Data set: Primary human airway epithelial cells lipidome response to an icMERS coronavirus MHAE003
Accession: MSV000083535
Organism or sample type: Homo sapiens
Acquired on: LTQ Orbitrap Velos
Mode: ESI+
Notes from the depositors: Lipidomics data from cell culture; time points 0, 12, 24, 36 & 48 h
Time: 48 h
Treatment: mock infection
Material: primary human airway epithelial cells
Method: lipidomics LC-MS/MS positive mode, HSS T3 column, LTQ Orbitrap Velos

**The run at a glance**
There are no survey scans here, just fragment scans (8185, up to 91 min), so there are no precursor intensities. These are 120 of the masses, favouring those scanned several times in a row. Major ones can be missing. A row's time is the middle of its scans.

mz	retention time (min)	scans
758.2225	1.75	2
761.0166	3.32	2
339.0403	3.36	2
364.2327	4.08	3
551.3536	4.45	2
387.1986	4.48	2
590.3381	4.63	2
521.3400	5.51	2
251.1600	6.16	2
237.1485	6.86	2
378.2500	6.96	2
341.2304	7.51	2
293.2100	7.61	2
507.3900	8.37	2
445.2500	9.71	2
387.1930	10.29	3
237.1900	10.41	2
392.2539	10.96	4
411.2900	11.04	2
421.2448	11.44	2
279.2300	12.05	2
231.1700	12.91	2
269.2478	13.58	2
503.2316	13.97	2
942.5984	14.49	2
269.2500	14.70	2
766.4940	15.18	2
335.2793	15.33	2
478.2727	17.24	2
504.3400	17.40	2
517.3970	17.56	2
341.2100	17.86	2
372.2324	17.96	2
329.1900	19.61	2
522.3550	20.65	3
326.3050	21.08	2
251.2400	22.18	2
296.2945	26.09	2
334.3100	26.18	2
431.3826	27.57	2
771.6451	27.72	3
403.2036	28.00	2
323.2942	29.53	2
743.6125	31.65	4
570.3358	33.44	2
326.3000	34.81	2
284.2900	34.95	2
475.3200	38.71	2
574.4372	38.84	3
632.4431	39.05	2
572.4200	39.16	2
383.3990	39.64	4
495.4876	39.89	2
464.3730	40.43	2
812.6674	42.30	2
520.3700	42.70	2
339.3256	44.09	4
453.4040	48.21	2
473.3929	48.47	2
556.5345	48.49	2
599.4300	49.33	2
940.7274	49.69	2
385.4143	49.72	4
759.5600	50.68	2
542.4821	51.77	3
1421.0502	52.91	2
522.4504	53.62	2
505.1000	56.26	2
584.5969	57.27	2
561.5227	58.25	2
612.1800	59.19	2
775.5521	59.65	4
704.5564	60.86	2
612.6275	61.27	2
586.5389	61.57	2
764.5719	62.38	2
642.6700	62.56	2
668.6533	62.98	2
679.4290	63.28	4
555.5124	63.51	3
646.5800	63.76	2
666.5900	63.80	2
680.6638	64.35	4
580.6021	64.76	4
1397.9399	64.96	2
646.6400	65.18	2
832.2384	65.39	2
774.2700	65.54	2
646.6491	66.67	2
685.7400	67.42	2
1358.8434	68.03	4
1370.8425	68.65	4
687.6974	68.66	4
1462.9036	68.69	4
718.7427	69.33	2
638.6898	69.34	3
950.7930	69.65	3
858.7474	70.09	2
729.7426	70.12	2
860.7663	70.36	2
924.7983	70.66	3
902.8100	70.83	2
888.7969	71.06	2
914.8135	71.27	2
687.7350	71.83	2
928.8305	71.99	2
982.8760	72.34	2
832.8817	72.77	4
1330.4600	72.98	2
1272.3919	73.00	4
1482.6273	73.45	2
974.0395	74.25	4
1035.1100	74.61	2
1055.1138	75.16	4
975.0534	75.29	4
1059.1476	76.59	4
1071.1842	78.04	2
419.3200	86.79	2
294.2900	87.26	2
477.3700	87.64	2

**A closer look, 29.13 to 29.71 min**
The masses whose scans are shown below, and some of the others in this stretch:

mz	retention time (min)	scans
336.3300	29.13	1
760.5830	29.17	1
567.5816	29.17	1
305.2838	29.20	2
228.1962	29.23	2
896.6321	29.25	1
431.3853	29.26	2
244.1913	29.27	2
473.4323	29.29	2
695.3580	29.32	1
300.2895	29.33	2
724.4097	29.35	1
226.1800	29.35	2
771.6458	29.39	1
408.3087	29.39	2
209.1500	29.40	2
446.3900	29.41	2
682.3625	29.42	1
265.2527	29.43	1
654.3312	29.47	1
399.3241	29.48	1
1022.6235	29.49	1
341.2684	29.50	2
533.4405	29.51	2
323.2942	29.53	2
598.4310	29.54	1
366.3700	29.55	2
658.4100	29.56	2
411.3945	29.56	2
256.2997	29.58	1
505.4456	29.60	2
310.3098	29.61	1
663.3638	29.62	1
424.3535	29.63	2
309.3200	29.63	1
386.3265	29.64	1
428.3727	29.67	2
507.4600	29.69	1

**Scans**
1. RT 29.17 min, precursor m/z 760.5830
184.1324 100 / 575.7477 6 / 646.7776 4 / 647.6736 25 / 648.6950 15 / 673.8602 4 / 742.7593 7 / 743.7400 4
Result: Likely formula C42H82NO8P ([M+H]+, ion C42H83NO8P+). Confidence 0.75. Likely class: Glycerophospholipids.
Fragment ions:
  184.1324: C10H18NO2+

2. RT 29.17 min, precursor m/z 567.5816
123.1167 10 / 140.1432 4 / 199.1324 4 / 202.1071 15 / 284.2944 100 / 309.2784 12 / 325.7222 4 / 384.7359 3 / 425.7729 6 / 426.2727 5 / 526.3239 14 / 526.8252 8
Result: The ion at 284.2944 would be the monomer if this is a proton-bound dimer. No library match. Formula candidates: C36H75N2O2+, score 0.27. By mass alone: 123.1167 C9H15+.

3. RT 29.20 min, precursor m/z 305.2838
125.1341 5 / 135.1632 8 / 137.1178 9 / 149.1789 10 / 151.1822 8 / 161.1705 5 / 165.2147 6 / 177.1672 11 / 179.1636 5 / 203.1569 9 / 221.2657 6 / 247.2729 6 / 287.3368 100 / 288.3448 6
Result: Ion formula C21H37O+; adduct and structure open. A better scan would help confirm this. Much of the strong signal is not assigned to this ion.

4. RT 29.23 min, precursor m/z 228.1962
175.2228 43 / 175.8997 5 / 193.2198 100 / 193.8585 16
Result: Ion formula probably C13H26NO2+. A better scan would help confirm this. Much of the strong signal is not assigned to this ion.

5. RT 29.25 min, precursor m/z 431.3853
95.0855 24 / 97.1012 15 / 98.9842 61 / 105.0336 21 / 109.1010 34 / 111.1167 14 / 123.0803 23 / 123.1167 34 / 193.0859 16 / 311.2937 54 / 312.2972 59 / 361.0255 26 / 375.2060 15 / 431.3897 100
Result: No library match. No confident formula. By mass alone: 123.1167 C9H15+, 111.1167 C8H15+, 109.1010 C8H13+, 97.1012 C7H13+, 95.0855 C7H11+.

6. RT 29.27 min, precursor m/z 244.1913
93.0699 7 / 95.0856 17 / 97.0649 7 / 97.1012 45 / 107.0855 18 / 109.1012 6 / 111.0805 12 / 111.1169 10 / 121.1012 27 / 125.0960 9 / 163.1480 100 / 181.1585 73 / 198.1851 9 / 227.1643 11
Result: Ion formula C13H26NO3+; adduct and structure open. Confidence 1.00.
Fragment ions:
  227.1643: C13H23O3+
  198.1851: C12H24NO+
  181.1585: C12H21O+
  163.1480: C12H19+
  125.0960: C8H13O+
  121.1012: C9H13+
  111.1169: C8H15+
  111.0805: C7H11O+
  109.1012: C8H13+
  107.0855: C8H11+
  97.1012: C7H13+
  97.0649: C6H9O+
  95.0856: C7H11+
  93.0699: C7H9+

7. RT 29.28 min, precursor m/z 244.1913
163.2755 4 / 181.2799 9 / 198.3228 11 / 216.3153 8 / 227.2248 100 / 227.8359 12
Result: Ion formula probably C13H26NO3+. Much of the strong signal is not assigned to this ion.

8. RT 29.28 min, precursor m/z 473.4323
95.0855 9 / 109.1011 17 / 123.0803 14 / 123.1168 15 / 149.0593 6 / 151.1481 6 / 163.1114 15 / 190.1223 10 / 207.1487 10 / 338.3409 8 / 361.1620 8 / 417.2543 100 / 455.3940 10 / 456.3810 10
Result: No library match. No confident formula. By mass alone: 151.1481 C11H19+, 123.1168 C9H15+, 109.1011 C8H13+, 95.0855 C7H11+.

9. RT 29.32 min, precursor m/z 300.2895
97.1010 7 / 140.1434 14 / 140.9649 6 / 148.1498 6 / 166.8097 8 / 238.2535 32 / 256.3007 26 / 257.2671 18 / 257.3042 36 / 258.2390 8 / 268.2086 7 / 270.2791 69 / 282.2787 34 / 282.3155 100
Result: Ion formula probably C18H38NO2+. Confidence 0.83.
Fragment ions:
  282.2787: C18H36NO+
  270.2791: C17H36NO+
  256.3007: C17H38N+
  238.2535: C16H32N+
  140.1434: C9H18N+
  97.1010: C7H13+
Structure candidates for C18H37NO2 [M+H]+, most likely first:
  2-[2-hydroxyethyl(tetradec-1-enyl)amino]ethanol, CCCCCCCCCCCCC=CN(CCO)CCO 0.14
  not listed 0.86

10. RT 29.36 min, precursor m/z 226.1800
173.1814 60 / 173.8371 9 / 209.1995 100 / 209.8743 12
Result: Ion formula C13H24NO2+; adduct and structure open. A better scan would help confirm this. Much of the strong signal is not assigned to this ion.

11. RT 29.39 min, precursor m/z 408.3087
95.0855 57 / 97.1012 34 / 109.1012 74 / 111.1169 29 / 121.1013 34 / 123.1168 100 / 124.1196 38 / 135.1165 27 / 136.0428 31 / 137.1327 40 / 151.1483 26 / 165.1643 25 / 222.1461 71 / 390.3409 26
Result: Ion formula probably C24H42NO4+. A better scan would help confirm this. Confidence 0.66.
Fragment ions:
  165.1643: C12H21+
  151.1483: C11H19+
  137.1327: C10H17+
  135.1165: C10H15+
  123.1168: C9H15+
  121.1013: C9H13+
  111.1169: C8H15+
  109.1012: C8H13+
  97.1012: C7H13+
  95.0855: C7H11+
Structure candidates for C24H38O4 [M+NH4]+, most likely first:
  Dioctyl Phthalate, CCCCCCCCOC(=O)c1ccccc1C(=O)OCCCCCCCC 0.13
  not listed 0.87

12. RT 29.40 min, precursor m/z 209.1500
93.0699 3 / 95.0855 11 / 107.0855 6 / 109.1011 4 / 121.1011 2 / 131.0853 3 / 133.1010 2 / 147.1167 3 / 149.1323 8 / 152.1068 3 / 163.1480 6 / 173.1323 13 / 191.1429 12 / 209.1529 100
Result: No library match. No confident formula.

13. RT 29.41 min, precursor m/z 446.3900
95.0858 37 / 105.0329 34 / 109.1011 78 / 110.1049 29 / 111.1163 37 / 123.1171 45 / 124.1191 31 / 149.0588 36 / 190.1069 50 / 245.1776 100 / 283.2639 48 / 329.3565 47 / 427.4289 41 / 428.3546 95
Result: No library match. No confident formula. By mass alone: 123.1171 C9H15+, 111.1163 C8H15+, 109.1011 C8H13+, 95.0858 C7H11+.

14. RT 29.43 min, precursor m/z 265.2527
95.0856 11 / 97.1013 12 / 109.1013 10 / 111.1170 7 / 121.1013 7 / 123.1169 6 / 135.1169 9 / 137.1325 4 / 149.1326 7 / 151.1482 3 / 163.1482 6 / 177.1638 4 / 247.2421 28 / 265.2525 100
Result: Ion formula C18H33O+; adduct and structure open. Confidence 1.00. Likely class: Fatty Acyls.
Fragment ions:
  265.2525: precursor
  247.2421: C18H31+
  177.1638: C13H21+
  163.1482: C12H19+
  151.1482: C11H19+
  149.1326: C11H17+
  137.1325: C10H17+
  135.1169: C10H15+
  123.1169: C9H15+
  121.1013: C9H13+
  111.1170: C8H15+
  109.1013: C8H13+
  97.1013: C7H13+
  95.0856: C7H11+

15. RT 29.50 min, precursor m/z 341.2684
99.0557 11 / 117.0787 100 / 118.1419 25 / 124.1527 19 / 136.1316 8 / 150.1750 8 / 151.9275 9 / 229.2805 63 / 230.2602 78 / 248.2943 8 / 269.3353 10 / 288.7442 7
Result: Ion formula probably C20H37O4+. This ion alone may not settle the call. Much of the strong signal is not assigned to this ion.

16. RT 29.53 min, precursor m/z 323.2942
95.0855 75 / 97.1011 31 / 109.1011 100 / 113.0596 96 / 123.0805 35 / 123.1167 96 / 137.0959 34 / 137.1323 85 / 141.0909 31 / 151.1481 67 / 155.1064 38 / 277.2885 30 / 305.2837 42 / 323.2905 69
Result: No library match. No confident formula. Losses from the precursor: H2O to 305.2837, CH2O2 to 277.2885. By mass alone: 151.1481 C11H19+, 137.1323 C10H17+, 123.1167 C9H15+, 109.1011 C8H13+, 97.1011 C7H13+, 95.0855 C7H11+.

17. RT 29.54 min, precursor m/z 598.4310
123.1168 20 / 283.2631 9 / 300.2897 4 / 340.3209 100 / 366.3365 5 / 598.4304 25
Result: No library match. Formula candidates: C33H60NO8+, score 0.52. Assuming C33H60NO8+: assigned product ions: 366.3365 C23H44NO2+, 340.3209 C21H42NO2+, 283.2631 C18H35O2+, 123.1168 C9H15+.

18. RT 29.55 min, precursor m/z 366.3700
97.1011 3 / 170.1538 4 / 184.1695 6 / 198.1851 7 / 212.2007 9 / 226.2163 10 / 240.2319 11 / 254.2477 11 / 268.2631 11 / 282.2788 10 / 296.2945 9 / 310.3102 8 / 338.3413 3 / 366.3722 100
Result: Likely formula C24H47NO ([M+H]+, ion C24H48NO+). Confidence 0.98. Likely class: Fatty Acyls.
Fragment ions:
  366.3722: precursor
  338.3413: C22H44NO+
  310.3102: C20H40NO+
  296.2945: C19H38NO+
  282.2788: C18H36NO+
  268.2631: C17H34NO+
  254.2477: C16H32NO+
  240.2319: C15H30NO+
  226.2163: C14H28NO+
  212.2007: C13H26NO+
  198.1851: C12H24NO+
  184.1695: C11H22NO+
  170.1538: C10H20NO+
  97.1011: C7H13+

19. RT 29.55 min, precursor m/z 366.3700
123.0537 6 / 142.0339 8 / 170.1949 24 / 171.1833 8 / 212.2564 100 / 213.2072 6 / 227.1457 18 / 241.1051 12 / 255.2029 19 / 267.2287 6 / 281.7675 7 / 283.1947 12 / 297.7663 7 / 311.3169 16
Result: Ion formula C24H48NO+; adduct and structure open. A better scan would help confirm this. Much of the strong signal is not assigned to this ion.

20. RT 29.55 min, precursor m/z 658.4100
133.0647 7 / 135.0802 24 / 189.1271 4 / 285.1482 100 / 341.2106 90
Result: Likely formula C41H52O6 ([M+NH4]+, ion C41H56NO6+). Confidence 0.87. Likely class: Benzene and substituted derivatives.
Fragment ions:
  341.2106: C22H29O3+
  285.1482: C18H21O3+
  189.1271: C13H17O+
  135.0802: C9H11O+
  133.0647: C9H9O+
Structure candidates for C41H52O6 [M+NH4]+, most likely first:
  CC(C)(C)c1ccc(OCC(O)COc2ccc(C(C)(C)c3ccc(OCC(O)COc4ccc(C(C)(C)C)cc4)cc3)cc2)cc1 (in silico) 0.22
  not listed 0.78

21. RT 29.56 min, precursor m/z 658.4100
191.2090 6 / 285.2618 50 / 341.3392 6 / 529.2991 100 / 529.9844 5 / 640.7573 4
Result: Ion formula probably C41H56NO6+. A better scan would help confirm this.

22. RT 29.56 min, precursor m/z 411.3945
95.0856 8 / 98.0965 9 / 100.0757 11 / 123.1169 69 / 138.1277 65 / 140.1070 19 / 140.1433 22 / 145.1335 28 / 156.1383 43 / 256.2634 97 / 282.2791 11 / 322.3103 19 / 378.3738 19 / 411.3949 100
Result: Ion formula probably C25H51N2O2+. Confidence 0.63.
Fragment ions:
  411.3949: precursor
  322.3103: C21H40NO+
  282.2791: C18H36NO+
  256.2634: C16H34NO+
  156.1383: C9H18NO+
  145.1335: C7H17N2O+
  140.1433: C9H18N+
  140.1070: C8H14NO+
  138.1277: C9H16N+
  123.1169: C9H15+
  100.0757: C5H10NO+
  98.0965: C6H12N+
  95.0856: C7H11+
Structure candidates for C25H50N2O2 [M+H]+, most likely first:
  CCCCCCCCCCCCCCCC(=O)NC1CC(C)(C)N(O)C(C)(C)C1 0.15
  CCCCCCCCCCCC(=O)N(CCCC)C1CC(C)(C)N(O)C(C)(C)C1 0.05
  not listed 0.80

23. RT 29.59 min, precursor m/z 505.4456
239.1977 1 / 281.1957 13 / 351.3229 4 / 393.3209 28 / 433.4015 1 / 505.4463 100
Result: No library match. Formula candidates: C29H61O6+, score 0.43.

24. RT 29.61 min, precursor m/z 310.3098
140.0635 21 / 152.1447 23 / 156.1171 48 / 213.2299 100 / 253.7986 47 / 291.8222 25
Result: Ion formula probably C20H40NO+. Much of the strong signal is not assigned to this ion.

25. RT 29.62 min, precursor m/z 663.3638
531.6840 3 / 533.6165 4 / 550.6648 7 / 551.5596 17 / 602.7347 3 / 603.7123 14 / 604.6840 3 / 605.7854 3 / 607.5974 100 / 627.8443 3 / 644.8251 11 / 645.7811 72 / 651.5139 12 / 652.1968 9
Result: Elutes with scan 20, and together they fit one molecule, C41H52O6, as [M+NH4]+ there and [M+Na]+ here. So this ion is probably C41H52NaO6+.

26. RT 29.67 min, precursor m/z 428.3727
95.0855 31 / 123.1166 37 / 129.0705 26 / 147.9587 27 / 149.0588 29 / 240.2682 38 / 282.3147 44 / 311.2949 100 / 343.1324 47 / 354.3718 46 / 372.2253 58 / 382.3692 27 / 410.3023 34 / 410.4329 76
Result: Ion formula C25H50NO4+; adduct and structure open. Confidence 0.96.
Fragment ions:
  382.3692: C24H48NO2+
  354.3718: C23H48NO+
  311.2949: C20H39O2+
  282.3147: C19H40N+
  240.2682: C16H34N+
  149.0588: C9H9O2+
  129.0705: C10H9+
  123.1166: C9H15+
  95.0855: C7H11+

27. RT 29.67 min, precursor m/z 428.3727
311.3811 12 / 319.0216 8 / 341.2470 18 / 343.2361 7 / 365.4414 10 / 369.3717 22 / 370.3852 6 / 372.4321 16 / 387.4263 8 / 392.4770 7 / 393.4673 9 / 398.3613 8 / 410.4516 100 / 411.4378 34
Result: Ion formula probably C25H50NO4+. Much of the strong signal is not assigned to this ion.

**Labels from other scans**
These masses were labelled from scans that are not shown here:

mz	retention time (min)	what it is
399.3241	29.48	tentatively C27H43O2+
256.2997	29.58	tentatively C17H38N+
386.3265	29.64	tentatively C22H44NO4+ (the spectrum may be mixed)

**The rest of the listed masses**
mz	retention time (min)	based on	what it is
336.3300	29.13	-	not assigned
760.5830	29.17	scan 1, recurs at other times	probably C42H82NO8P [M+H]+ (perhaps background, or a peak's tail)
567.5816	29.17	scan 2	not assigned
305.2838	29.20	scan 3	probably C21H37O+ (the spectrum may be mixed)
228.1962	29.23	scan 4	tentatively C13H26NO2+ (the spectrum may be mixed)
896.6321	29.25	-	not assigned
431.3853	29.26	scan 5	not assigned
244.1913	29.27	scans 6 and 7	C13H26NO3+
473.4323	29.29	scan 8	not assigned
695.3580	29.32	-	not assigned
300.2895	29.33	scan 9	tentatively C18H38NO2+
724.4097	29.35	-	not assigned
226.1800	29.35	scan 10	probably C13H24NO2+ (the spectrum may be mixed)
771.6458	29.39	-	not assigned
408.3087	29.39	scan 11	tentatively C24H42NO4+
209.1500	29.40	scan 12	not assigned
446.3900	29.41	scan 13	not assigned
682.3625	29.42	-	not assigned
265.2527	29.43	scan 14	C18H33O+
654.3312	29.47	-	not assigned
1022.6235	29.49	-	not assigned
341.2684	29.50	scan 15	tentatively C20H37O4+ (the spectrum may be mixed)
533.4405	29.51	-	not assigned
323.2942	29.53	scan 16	not assigned
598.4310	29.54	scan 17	not assigned
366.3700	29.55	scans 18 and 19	probably C24H47NO [M+H]+
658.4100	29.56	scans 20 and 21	probably C41H52O6 [M+NH4]+
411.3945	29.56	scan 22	tentatively C25H51N2O2+
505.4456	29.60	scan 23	not assigned
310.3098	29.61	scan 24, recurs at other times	tentatively C20H40NO+ (the spectrum may be mixed) (perhaps background, or a peak's tail)
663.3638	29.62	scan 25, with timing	probably [M+Na]+ of the molecule that gives 658.4100 (C41H52O6)
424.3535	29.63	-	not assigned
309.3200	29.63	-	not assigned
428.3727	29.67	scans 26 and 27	C25H50NO4+
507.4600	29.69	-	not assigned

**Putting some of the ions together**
- At 29.56 min, 2 masses probably come from one molecule, C41H52O6: 658.4100 [M+NH4]+ and 663.3638 [M+Na]+.